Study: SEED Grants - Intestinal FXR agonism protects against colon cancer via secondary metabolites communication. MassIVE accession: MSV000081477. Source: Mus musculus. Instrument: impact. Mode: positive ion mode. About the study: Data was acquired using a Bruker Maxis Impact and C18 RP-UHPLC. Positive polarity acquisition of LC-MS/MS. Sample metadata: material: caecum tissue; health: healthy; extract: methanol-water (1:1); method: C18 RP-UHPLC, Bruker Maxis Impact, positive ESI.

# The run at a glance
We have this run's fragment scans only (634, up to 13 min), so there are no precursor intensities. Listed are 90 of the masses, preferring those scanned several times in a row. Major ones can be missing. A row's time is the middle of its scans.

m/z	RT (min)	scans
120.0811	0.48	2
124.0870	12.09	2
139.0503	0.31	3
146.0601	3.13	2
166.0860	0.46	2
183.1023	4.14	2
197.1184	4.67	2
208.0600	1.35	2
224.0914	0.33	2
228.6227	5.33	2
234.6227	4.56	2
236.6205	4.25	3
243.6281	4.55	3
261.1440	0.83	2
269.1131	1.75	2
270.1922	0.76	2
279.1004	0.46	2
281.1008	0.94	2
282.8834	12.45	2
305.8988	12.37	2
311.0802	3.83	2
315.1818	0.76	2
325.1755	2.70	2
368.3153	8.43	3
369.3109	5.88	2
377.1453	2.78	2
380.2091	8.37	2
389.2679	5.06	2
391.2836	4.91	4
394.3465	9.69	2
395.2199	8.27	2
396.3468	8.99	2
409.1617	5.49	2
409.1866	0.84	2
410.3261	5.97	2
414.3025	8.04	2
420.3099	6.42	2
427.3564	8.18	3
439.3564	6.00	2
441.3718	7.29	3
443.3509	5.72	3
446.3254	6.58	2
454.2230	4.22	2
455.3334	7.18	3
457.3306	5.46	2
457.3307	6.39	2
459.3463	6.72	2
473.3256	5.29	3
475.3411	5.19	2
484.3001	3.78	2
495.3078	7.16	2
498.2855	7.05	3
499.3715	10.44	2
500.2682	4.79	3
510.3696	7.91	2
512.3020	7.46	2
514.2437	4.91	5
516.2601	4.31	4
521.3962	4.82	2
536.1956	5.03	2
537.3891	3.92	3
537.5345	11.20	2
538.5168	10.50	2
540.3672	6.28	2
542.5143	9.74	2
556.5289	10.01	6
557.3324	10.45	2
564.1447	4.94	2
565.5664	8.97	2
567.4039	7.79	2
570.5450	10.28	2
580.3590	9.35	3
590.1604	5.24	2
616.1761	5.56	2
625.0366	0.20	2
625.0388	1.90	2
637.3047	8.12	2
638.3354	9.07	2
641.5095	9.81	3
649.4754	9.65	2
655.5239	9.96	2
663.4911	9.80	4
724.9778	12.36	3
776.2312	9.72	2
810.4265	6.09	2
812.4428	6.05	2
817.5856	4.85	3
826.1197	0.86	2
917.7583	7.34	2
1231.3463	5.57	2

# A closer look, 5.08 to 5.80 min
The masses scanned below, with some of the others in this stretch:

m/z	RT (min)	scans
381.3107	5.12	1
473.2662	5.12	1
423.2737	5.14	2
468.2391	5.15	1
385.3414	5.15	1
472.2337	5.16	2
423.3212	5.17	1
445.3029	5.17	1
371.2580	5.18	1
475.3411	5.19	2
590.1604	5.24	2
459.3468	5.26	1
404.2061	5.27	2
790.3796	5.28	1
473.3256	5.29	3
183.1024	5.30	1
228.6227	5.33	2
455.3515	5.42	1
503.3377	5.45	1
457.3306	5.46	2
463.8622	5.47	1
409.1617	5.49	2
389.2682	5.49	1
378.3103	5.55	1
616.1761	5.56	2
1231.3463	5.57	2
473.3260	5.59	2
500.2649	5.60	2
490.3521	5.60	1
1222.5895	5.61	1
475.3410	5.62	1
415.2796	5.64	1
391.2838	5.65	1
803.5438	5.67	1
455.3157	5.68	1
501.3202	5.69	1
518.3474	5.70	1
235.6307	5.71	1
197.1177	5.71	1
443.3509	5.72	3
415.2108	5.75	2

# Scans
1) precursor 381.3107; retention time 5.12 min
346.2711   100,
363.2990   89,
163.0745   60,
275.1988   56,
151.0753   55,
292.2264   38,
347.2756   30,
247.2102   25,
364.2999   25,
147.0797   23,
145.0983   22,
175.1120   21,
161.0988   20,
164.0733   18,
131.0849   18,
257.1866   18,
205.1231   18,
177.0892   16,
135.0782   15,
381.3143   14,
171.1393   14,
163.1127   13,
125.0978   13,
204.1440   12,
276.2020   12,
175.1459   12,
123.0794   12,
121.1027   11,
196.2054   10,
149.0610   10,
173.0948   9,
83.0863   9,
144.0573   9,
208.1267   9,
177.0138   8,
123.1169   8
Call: Ion formula C22H41N2O3+; adduct and structure open. This scan alone may not settle the call.

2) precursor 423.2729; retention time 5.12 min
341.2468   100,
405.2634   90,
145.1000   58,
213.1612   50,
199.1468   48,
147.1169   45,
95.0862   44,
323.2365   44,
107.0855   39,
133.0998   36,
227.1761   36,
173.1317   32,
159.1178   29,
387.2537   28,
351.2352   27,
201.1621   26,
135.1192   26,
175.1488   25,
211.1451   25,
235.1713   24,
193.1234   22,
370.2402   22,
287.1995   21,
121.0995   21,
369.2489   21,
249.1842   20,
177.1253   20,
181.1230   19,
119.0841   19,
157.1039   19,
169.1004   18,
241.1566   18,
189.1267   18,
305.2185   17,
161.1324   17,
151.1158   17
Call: Ion formula C24H39O6+; adduct and structure open.

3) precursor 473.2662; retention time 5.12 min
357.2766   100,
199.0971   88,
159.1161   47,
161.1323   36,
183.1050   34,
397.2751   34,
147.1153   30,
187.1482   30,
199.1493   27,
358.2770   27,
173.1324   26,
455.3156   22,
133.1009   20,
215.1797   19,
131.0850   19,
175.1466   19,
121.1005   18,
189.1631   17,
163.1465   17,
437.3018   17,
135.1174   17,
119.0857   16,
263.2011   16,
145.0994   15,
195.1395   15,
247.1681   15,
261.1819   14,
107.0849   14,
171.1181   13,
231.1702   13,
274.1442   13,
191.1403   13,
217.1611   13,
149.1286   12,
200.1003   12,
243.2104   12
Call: Fragments with one fitting formula: 173.1324 C13H17+, 161.1323 C12H17+, 135.1174 C10H15+, 133.1009 C10H13+, 131.0850 C10H11+.

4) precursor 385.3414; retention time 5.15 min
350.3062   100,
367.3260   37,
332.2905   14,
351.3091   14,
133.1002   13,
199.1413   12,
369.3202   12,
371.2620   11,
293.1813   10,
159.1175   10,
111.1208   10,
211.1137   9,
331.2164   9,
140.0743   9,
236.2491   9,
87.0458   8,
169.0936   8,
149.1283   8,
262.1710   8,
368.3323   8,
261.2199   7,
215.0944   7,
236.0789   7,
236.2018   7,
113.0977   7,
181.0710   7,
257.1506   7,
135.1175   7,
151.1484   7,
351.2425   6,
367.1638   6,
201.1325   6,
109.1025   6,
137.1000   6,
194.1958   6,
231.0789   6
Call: Best ion formula, uncertain: C22H45N2O3+.

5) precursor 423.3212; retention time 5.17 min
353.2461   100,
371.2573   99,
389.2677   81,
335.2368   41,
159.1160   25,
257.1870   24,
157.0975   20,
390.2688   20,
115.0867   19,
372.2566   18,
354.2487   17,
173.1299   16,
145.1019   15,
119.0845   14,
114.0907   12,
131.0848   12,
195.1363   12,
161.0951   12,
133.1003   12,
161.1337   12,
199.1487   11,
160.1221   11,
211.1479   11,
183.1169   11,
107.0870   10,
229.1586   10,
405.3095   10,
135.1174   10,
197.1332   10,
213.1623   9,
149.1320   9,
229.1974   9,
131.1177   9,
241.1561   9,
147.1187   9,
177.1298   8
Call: Fragments with one fitting formula: 157.0975 C7H13N2O2+, 149.1320 C11H17+, 135.1174 C10H15+, 131.1177 C6H15N2O+, 115.0867 C5H11N2O+.

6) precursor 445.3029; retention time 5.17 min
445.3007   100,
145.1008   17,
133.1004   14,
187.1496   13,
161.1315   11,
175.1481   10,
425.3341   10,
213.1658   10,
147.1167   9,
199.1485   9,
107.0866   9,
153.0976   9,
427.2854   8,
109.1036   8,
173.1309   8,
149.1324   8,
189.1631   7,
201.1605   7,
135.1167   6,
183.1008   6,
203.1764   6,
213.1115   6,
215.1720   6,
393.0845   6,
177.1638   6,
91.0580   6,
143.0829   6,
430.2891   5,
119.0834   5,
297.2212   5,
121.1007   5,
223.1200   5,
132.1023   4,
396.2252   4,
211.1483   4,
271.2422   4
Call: Fragments with one fitting formula: 149.1324 C11H17+, 147.1167 C11H15+, 145.1008 C11H13+, 135.1167 C10H15+, 121.1007 C9H13+.

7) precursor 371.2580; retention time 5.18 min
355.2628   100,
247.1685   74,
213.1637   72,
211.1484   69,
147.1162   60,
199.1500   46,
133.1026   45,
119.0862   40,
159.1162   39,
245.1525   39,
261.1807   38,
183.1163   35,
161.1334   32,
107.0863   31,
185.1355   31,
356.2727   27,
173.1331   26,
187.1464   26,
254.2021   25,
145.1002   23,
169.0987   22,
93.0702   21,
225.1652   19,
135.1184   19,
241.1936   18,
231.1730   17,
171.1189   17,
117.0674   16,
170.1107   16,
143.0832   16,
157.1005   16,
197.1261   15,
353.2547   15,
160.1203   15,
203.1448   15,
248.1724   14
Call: Ion formula C24H35O3+; adduct and structure open.

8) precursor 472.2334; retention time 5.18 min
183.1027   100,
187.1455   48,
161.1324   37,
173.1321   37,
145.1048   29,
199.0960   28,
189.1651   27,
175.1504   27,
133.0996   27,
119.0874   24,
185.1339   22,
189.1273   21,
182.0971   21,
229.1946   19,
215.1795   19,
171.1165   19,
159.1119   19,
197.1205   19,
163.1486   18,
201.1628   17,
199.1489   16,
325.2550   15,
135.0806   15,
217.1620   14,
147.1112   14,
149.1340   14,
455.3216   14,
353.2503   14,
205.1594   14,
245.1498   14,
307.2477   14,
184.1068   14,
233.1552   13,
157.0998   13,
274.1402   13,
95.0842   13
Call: Fragments with one fitting formula: 173.1321 C13H17+, 171.1165 C13H15+, 163.1486 C12H19+, 161.1324 C12H17+, 135.0806 C9H11O+.

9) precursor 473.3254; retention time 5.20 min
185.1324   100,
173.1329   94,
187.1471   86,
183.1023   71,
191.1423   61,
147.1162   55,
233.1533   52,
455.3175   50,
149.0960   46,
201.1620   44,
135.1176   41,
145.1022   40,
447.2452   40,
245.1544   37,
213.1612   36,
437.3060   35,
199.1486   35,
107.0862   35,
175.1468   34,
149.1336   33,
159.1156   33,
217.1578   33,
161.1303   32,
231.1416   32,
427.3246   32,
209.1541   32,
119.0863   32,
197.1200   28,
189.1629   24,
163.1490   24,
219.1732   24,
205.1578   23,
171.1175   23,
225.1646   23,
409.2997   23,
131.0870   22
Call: Likely formula C29H44O5 ([M+H]+, ion C29H45O5+).

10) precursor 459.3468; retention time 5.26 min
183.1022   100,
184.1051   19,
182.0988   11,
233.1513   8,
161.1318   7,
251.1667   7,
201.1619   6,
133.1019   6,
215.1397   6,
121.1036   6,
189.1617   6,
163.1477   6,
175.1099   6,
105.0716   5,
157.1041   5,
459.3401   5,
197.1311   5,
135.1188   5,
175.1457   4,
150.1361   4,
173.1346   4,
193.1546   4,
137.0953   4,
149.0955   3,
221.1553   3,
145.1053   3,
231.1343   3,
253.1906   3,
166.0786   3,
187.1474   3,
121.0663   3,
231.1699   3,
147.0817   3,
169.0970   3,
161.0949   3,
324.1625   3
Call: Best ion formula, uncertain: C29H47O4+.

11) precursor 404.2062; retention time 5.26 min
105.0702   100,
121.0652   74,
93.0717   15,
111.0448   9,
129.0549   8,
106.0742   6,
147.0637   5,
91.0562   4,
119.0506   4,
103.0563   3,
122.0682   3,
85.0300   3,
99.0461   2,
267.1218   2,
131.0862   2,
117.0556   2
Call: Likely formula C22H26O6 ([M+NH4]+, ion C22H30NO6+).
Ranked candidates for C22H26O6 [M+NH4]+:
Cc1ccc(C2OC3COC(c4ccc(C)cc4)OC3C(C(O)CO)O2)cc1 0.47
Cc1ccc(C2OCC(C(O)C(O)C3COC(c4ccc(C)cc4)O3)O2)cc1 0.09
Cc1ccccc1C1OC2COC(c3ccccc3C)OC2C(C(O)CO)O1 0.04
Cc1ccc(C2OCC(C3OC(c4ccc(C)cc4)OC3C(O)CO)O2)cc1 0.03
other 0.37

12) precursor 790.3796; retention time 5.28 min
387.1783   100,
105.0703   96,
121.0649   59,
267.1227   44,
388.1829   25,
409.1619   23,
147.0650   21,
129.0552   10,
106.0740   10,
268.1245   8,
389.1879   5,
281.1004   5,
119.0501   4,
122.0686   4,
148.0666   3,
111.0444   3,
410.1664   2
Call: Appears at about the same time as scan 11, and the two masses fit one molecule, C22H26O6, as [M+NH4]+ there and [2M+NH4]+ here. So this ion is probably C44H56NO12+.

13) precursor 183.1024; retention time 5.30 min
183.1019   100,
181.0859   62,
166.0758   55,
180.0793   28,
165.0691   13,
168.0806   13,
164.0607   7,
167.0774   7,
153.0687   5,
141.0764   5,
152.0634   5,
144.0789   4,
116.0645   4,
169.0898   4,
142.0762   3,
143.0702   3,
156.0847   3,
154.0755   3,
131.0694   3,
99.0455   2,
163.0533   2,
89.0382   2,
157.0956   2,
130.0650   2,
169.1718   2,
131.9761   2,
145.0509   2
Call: Losses from the precursor: NH3 to 166.0758. Fragments with one fitting formula: 143.0702 C7H11O3+.

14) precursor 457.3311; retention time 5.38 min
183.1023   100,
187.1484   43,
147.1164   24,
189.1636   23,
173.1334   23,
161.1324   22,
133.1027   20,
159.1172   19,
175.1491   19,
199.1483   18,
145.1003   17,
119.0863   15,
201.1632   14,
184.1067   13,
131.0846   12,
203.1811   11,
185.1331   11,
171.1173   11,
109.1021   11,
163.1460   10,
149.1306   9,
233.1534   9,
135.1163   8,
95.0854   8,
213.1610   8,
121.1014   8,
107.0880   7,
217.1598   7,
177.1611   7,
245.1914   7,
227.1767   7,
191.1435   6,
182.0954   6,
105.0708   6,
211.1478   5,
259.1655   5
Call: Ion formula C29H45O4+; adduct and structure open.
Ranked candidates for C29H44O4 [M+H]+:
30-Norhederagenin, C=C1CCC2(C(=O)O)CCC3(C)C(=CCC4C5(C)CCC(O)C(C)(CO)C5CCC43C)C2C1 0.18
other 0.82

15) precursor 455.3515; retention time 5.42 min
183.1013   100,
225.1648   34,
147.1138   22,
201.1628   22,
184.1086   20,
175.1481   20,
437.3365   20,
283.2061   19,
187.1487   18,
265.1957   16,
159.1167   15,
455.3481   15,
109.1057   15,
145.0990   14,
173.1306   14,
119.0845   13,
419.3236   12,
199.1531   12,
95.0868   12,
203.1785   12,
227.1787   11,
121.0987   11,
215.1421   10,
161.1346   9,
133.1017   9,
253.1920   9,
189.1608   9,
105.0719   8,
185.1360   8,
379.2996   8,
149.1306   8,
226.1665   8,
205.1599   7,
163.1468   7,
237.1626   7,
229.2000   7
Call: Ion formula C30H47O3+; adduct and structure open.

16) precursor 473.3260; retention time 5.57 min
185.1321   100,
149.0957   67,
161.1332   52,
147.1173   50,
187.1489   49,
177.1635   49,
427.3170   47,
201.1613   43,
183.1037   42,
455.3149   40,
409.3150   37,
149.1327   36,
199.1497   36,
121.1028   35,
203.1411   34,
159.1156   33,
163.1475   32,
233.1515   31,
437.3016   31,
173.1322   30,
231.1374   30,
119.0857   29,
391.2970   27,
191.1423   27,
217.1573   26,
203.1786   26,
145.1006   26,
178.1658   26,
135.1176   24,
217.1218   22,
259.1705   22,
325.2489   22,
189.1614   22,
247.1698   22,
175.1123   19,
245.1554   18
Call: Ion formula C29H45O5+; adduct and structure open.

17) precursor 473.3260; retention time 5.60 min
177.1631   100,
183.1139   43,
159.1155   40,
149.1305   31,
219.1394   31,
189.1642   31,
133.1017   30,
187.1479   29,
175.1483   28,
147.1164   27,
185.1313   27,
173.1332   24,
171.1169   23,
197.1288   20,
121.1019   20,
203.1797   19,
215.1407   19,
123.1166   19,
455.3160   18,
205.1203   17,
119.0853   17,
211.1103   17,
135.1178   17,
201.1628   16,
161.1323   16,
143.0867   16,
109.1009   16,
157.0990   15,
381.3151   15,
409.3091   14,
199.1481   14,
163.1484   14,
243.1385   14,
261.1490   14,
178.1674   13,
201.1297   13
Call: Likely formula C29H44O5 ([M+H]+, ion C29H45O5+).

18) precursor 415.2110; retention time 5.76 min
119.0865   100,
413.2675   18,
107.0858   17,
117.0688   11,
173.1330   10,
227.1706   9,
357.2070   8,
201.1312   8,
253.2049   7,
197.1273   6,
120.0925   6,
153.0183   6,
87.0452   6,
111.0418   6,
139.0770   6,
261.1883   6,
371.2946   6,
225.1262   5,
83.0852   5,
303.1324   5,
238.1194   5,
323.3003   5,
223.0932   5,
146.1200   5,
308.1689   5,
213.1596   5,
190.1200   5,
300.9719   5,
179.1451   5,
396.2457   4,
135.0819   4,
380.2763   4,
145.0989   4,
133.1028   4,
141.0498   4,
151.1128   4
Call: Ion formula C24H31O6+; adduct and structure open.

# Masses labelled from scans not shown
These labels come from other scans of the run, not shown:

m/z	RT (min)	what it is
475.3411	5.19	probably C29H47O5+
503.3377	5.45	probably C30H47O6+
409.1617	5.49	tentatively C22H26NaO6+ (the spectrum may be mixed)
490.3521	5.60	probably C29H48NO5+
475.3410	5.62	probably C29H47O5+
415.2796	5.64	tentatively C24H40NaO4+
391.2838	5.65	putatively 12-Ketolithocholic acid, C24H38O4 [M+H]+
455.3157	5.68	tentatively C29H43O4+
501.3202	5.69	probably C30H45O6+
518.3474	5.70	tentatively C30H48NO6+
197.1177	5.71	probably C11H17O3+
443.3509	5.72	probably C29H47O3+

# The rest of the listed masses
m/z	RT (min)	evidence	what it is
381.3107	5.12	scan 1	probably C22H41N2O3+
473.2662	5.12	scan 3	unknown
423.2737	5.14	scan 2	probably C24H39O6+
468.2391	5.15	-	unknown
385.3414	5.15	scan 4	tentatively C22H45N2O3+
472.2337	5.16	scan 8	unknown
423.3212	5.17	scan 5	unknown
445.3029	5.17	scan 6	unknown
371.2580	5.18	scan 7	probably C24H35O3+
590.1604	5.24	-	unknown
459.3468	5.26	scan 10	tentatively C29H47O4+
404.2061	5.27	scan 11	probably C22H26O6 [M+NH4]+
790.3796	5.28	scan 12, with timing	probably [2M+NH4]+ of the molecule that gives 404.2061 (C22H26O6)
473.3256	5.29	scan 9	probably C29H44O5 [M+H]+
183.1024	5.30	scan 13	unknown
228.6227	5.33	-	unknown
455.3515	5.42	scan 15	C30H47O3+
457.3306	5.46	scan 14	C29H45O4+
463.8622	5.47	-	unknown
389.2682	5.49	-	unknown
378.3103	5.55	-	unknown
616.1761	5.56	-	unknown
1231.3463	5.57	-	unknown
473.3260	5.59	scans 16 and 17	probably C29H44O5 [M+H]+
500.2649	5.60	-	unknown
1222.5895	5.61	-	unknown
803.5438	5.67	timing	probably [2M+Na]+ of the molecule that gives 391.2838 (putatively 12-Ketolithocholic acid)
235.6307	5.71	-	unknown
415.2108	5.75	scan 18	C24H31O6+

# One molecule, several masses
- At 5.27 min, 2 masses probably come from one molecule, C22H26O6: 404.2061 [M+NH4]+ and 790.3796 [2M+NH4]+.
- At 5.65 min, 2 masses probably come from one molecule, putatively 12-Ketolithocholic acid (C24H38O4): 391.2838 [M+H]+ and 803.5438 [2M+Na]+.